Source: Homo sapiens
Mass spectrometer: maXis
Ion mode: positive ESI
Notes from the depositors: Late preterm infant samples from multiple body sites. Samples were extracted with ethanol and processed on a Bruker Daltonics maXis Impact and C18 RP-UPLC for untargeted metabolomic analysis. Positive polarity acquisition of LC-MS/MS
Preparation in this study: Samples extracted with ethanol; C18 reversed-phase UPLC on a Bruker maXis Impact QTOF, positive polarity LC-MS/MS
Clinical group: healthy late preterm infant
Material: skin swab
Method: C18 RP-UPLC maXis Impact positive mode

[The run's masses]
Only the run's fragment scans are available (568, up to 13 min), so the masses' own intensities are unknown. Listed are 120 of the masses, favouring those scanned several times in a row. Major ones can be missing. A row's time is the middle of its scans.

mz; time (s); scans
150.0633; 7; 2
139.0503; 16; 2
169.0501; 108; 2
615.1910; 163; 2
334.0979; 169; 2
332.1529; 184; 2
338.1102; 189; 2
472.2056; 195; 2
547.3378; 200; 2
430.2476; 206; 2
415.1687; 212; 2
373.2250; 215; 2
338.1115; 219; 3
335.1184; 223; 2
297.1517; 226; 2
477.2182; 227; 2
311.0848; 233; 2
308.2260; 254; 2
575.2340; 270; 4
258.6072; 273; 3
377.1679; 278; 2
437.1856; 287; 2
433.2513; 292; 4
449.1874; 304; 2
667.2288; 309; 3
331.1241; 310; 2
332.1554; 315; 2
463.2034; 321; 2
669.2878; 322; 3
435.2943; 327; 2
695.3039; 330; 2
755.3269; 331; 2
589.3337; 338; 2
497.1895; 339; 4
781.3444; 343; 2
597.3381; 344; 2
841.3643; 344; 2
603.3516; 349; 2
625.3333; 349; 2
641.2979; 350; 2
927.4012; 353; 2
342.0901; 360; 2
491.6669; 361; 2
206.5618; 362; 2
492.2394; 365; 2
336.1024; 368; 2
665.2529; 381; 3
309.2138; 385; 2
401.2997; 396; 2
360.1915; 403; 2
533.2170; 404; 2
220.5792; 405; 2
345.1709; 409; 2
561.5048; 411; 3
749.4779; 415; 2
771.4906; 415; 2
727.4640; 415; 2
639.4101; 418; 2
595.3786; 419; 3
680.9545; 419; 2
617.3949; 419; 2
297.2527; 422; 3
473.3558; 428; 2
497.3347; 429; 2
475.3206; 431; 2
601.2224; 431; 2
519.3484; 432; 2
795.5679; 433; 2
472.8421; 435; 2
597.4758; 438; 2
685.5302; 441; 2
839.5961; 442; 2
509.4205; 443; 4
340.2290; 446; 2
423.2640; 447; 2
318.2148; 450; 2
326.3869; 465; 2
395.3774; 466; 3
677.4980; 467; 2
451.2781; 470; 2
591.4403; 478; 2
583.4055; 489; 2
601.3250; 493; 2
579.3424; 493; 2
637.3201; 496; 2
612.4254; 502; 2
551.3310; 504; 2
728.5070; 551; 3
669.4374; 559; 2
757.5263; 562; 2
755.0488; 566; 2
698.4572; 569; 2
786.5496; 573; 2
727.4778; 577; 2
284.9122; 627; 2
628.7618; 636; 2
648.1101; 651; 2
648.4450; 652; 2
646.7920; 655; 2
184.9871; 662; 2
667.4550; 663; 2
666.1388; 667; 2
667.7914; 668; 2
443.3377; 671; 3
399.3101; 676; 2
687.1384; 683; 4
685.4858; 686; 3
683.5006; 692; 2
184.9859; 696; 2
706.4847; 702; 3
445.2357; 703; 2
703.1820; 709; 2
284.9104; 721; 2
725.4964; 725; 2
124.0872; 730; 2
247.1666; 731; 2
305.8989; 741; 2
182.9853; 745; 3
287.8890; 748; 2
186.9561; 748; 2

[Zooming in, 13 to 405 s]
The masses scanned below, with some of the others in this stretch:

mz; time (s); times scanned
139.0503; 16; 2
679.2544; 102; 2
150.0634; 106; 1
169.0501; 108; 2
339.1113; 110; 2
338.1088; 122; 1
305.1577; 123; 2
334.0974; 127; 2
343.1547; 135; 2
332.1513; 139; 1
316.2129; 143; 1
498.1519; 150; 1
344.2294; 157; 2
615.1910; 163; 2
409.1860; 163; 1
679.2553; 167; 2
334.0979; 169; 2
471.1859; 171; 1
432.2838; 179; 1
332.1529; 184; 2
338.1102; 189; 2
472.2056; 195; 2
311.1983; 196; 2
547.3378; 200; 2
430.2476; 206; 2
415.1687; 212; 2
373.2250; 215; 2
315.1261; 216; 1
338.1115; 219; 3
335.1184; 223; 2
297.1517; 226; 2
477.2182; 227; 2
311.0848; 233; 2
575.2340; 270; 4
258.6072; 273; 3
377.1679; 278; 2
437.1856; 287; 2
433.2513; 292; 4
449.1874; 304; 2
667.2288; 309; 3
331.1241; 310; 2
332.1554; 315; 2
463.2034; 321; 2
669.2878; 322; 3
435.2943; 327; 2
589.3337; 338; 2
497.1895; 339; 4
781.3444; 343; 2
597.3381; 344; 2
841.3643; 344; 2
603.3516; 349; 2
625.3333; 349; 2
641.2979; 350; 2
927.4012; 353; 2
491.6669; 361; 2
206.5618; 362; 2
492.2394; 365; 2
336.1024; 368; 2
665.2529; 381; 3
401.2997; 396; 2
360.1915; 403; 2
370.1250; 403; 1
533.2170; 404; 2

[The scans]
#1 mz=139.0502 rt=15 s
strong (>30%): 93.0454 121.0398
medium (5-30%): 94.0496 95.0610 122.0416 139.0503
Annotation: [M+H]+, C6H6N2O2, O=C(O)C=Cc1c[nH]cn1, Urocanic acid [level 2].
Peaks:
m/z 139.0503 precursor
m/z 121.0398 C6H5N2O+
m/z 95.0610 C5H7N2+
m/z 93.0454 C5H5N2+

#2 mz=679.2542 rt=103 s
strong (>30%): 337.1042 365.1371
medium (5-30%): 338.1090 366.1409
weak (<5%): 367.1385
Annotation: Formula candidates: C40H39O10+, score 0.15.

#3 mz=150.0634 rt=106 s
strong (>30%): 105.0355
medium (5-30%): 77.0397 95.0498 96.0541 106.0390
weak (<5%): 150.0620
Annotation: Composition C9H9O2+; not identified further. What was isolated is the M+1 isotope of that ion. Confidence 0.97.

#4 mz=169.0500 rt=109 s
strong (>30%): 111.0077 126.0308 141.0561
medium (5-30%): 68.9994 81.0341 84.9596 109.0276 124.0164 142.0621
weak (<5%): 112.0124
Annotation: Tentatively 2,6-Dimethoxyquinone, COC1=CC(=O)C=C(OC)C1=O (C8H8O4, [M+H]+). Confidence 0.60. Likely class: Organooxygen compounds.
Chance of each structure for C8H8O4 [M+H]+:
2,6-Dimethoxyquinone, COC1=CC(=O)C=C(OC)C1=O (0.60)
2,5-Dimethoxy-1,4-benzoquinone, COC1=CC(=O)C(OC)=CC1=O (0.14)
4,5-dimethoxycyclohexa-3,5-diene-1,2-dione, COC1=CC(=O)C(=O)C=C1OC (0.05)
3,5-dimethoxycyclohexa-3,5-diene-1,2-dione, COC1=CC(=O)C(=O)C(OC)=C1 (0.04)
other (0.17)
Peaks:
m/z 141.0561 C7H9O3+
m/z 111.0077 C5H3O3+
m/z 109.0276 C6H5O2+
m/z 81.0341 C5H5O+

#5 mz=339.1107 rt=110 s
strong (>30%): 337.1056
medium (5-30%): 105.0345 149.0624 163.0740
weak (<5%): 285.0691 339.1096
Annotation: Tentatively Diethylene glycol dibenzoate, O=C(OCCOCCOC(=O)c1ccccc1)c1ccccc1 (C18H18O5, [M+Na]+). What was isolated is the M+2 isotope of that ion. Confidence 0.68.

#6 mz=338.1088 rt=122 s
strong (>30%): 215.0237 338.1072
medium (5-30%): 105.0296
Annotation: Best ion formula, uncertain: C18H18NaO5+. What was isolated is the M+1 isotope of that ion.

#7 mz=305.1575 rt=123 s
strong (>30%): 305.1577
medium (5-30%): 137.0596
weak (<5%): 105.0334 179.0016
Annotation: Likely Hexaethylene glycol, OCCOCCOCCOCCOCCOCCO (C12H26O7, [M+Na]+). Another ion of the same compound would help confirm this. Confidence 0.79.
Peaks:
m/z 305.1577 precursor
m/z 137.0596 C8H9O2+
m/z 105.0334 C7H5O+

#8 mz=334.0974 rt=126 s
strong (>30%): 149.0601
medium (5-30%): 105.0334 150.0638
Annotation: Not annotated.

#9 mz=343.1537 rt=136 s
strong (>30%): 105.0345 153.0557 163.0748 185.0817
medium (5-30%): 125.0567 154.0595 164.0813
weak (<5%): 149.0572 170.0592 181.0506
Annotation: Likely Di(propylene glycol) dibenzoate, CC(COCC(C)OC(=O)c1ccccc1)OC(=O)c1ccccc1 or a close isomer (C20H22O5, [M+H]+). Confidence 0.86. Likely class: Benzene and substituted derivatives.
Chance of each structure for C20H22O5 [M+H]+:
Di(propylene glycol) dibenzoate, CC(COCC(C)OC(=O)c1ccccc1)OC(=O)c1ccccc1 (0.39)
2-(2-benzoyloxypropoxy)propyl benzoate, CC(COC(=O)c1ccccc1)OCC(C)OC(=O)c1ccccc1 (0.17)
3-(3-benzoyloxypropoxy)propyl benzoate, O=C(OCCCOCCCOC(=O)c1ccccc1)c1ccccc1 (0.09)
2-(1-benzoyloxypropan-2-yloxy)propyl benzoate, CC(COC(=O)c1ccccc1)OC(C)COC(=O)c1ccccc1 (0.04)
other (0.31)
Peaks:
m/z 185.0817 C9H13O4+
m/z 181.0506 C9H9O4+
m/z 163.0748 C10H11O2+
m/z 153.0557 C8H9O3+
m/z 105.0345 C7H5O+

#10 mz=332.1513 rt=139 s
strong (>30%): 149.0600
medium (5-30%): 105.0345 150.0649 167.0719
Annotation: [M+NH4]+ of C18H18O5: Diethylene glycol dibenzoate, O=C(OCCOCCOC(=O)c1ccccc1)c1ccccc1. Confidence 0.97. Likely class: Benzene and substituted derivatives.
Chance of each structure for C18H18O5 [M+NH4]+:
Diethylene glycol dibenzoate, O=C(OCCOCCOC(=O)c1ccccc1)c1ccccc1 (0.97)
other (0.03)
Peaks:
m/z 167.0719 C9H11O3+
m/z 149.0600 C9H9O2+
m/z 105.0345 C7H5O+ benzoyl

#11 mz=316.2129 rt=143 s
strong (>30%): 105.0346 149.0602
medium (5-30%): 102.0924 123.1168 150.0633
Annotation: Likely formula C16H29NO5 ([M+H]+, ion C16H30NO5+). This scan alone may not settle the call. Confidence 0.82.
Chance of each structure for C16H29NO5 [M+H]+:
COC(=O)CCC(=O)OCCN1C(C)(C)CC(O)CC1(C)C (0.09)
CC1(C)CC(OC(=O)CCCC(=O)O)CC(C)(C)N1CCO (in silico) (0.03)
other (0.88)
Peaks:
m/z 149.0602 C9H9O2+
m/z 123.1168 C9H15+
m/z 105.0346 C7H5O+
m/z 102.0924 C5H12NO+

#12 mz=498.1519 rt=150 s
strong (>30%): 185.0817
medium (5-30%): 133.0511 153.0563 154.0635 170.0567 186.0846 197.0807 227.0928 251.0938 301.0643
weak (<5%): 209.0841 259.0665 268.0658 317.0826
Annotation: Best ion formula, uncertain: C19H29N3NaO9S+. Another ion of the same compound would help confirm this. Confidence 0.86.
Peaks:
m/z 209.0841 C8H17O4S+
m/z 185.0817 C9H13O4+
m/z 153.0563 C8H9O3+
m/z 133.0511 C5H9O4+

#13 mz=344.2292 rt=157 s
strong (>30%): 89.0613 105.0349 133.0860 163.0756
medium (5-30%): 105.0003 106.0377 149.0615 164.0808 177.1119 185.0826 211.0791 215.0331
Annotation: [M+NH4]+ of C14H30O8: heptaethylene glycol, OCCOCCOCCOCCOCCOCCOCCO. Confidence 0.95.
Chance of each structure for C14H30O8 [M+NH4]+:
heptaethylene glycol, OCCOCCOCCOCCOCCOCCOCCO (0.95)
other (0.05)
Peaks:
m/z 185.0826 C9H13O4+
m/z 177.1119 C8H17O4+
m/z 163.0756 C10H11O2+
m/z 149.0615 C9H9O2+
m/z 133.0860 C6H13O3+
m/z 105.0349 C7H5O+
m/z 89.0613 C4H9O2+

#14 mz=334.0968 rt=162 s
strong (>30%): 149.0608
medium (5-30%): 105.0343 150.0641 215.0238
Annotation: Unknown.

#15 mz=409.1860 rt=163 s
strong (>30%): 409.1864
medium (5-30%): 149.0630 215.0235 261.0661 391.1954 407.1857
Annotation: Best ion formula, uncertain: C19H30NaO8+. This scan alone may not settle the call.

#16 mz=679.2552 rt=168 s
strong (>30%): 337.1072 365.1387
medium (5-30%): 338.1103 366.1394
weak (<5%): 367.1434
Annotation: Formula candidates: C40H39O10+, score 0.19.

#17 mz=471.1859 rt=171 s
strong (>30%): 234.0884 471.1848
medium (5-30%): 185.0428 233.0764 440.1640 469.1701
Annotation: Likely formula C20H32O11 ([M+Na]+, ion C20H32NaO11+). This scan alone may not settle the call. Confidence 0.87.
Chance of each structure for C20H32O11 [M+Na]+:
COc1cc(OC(CO)COC2OC(CO)C(O)C(O)C2O)c(OC)cc1CCCO (0.25)
COc1cc(CCCO)cc(OC)c1OC(CO)COC1OC(CO)C(O)C(O)C1O (in silico) (0.11)
other (0.64)
Peaks:
m/z 471.1848 precursor
m/z 233.0764 C11H14NaO4+

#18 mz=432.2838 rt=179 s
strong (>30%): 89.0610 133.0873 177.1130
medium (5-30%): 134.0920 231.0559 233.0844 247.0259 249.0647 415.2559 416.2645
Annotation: Likely Nonaethylene glycol, OCCOCCOCCOCCOCCOCCOCCOCCOCCO (C18H38O10, [M+NH4]+). Confidence 0.89. Likely class: Organooxygen compounds.
Chance of each structure for C18H38O10 [M+NH4]+:
Nonaethylene glycol, OCCOCCOCCOCCOCCOCCOCCOCCOCCO (0.89)
other (0.11)
Peaks:
m/z 415.2559 C18H39O10+
m/z 177.1130 C8H17O4+
m/z 133.0873 C6H13O3+
m/z 89.0610 C4H9O2+

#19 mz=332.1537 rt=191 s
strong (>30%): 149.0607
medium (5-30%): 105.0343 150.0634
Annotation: [M+NH4]+ of C18H18O5: Diethylene glycol dibenzoate, O=C(OCCOCCOC(=O)c1ccccc1)c1ccccc1. Confidence 0.97. Likely class: Benzene and substituted derivatives.
Chance of each structure for C18H18O5 [M+NH4]+:
Diethylene glycol dibenzoate, O=C(OCCOCCOC(=O)c1ccccc1)c1ccccc1 (0.97)
other (0.03)
Peaks:
m/z 149.0607 C9H9O2+
m/z 105.0343 C7H5O+ benzoyl

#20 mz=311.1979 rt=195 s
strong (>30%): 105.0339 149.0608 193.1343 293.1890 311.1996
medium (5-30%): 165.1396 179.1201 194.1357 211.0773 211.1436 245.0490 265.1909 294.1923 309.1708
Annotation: Likely formula C16H26N2O4 ([M+H]+, ion C16H27N2O4+). Confidence 0.72.
Peaks:
m/z 311.1996 precursor
m/z 293.1890 C16H25N2O3+
m/z 265.1909 C15H25N2O2+
m/z 211.1436 C11H19N2O2+
m/z 193.1343 C11H17N2O+
m/z 179.1201 C10H15N2O+
m/z 165.1396 C10H17N2+
m/z 149.0608 C9H9O2+
m/z 105.0339 C7H5O+

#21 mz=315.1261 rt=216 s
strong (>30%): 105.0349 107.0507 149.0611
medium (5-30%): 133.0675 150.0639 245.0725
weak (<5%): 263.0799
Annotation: [M+H]+ of C18H18O5: Diethylene glycol dibenzoate, O=C(OCCOCCOC(=O)c1ccccc1)c1ccccc1. Confidence 0.91.
Chance of each structure for C18H18O5 [M+H]+:
Diethylene glycol dibenzoate, O=C(OCCOCCOC(=O)c1ccccc1)c1ccccc1 (0.91)
other (0.09)
Peaks:
m/z 149.0611 C9H9O2+
m/z 107.0507 C7H7O+
m/z 105.0349 C7H5O+ benzoyl

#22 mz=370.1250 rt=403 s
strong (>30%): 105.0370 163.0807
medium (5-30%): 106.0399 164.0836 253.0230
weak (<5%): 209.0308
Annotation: Ion C16H21FN3O4S+; neutral C16H20FN3O4S, RDBE 8; structure open.
Peaks:
m/z 163.0807 C7H15O2S+
m/z 105.0370 C4H9OS+

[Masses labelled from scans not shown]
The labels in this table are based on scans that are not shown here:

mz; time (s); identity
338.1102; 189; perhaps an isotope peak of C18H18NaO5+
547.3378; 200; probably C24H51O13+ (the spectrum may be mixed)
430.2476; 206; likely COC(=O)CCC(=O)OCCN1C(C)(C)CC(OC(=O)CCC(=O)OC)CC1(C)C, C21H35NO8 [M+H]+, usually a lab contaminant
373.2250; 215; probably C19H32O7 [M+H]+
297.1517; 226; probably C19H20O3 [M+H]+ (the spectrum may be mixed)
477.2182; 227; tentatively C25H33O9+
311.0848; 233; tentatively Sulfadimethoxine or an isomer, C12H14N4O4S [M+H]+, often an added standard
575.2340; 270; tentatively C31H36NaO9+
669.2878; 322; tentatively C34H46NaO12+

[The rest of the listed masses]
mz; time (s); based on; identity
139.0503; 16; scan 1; putatively Urocanic acid, C6H6N2O2 [M+H]+
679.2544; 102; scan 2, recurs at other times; unlabelled (perhaps background, or a peak's tail)
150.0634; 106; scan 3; perhaps an isotope peak of C9H9O2+
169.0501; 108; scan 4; tentatively 2,6-Dimethoxyquinone, C8H8O4 [M+H]+
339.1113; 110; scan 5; perhaps an isotope peak of C18H18NaO5+
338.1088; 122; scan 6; perhaps an isotope peak of C18H18NaO5+
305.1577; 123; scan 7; likely Hexaethylene glycol, C12H26O7 [M+Na]+, usually a lab contaminant
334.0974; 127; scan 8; unlabelled
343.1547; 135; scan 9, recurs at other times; likely Di(propylene glycol) dibenzoate or an isomer, C20H22O5 [M+H]+, usually a lab contaminant (perhaps background, or a peak's tail)
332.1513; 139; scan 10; Diethylene glycol dibenzoate, C18H18O5 [M+NH4]+, usually a lab contaminant
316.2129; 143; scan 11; probably C16H29NO5 [M+H]+
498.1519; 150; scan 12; tentatively C19H29N3NaO9S+
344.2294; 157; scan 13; heptaethylene glycol, C14H30O8 [M+NH4]+, usually a lab contaminant
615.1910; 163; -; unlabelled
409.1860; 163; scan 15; tentatively C19H30NaO8+
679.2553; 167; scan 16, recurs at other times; unlabelled (perhaps background, or a peak's tail)
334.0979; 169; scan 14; unlabelled
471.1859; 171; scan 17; probably C20H32O11 [M+Na]+
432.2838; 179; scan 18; likely Nonaethylene glycol, C18H38O10 [M+NH4]+, usually a lab contaminant
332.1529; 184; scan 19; Diethylene glycol dibenzoate, C18H18O5 [M+NH4]+, usually a lab contaminant
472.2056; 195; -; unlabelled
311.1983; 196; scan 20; probably C16H26N2O4 [M+H]+
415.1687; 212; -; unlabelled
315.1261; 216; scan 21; Diethylene glycol dibenzoate, C18H18O5 [M+H]+, usually a lab contaminant
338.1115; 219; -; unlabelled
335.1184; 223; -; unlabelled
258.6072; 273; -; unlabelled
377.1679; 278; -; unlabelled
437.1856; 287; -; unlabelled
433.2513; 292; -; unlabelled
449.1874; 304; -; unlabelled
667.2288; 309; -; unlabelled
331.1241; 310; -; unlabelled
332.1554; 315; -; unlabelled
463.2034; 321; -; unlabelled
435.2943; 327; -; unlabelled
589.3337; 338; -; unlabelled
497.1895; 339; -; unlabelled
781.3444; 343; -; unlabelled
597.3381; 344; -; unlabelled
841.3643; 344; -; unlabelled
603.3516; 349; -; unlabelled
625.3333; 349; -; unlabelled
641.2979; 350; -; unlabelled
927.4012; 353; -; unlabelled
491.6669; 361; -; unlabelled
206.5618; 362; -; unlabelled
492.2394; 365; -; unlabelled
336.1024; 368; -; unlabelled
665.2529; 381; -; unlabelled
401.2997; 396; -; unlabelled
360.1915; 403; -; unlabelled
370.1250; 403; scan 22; C16H21FN3O4S+
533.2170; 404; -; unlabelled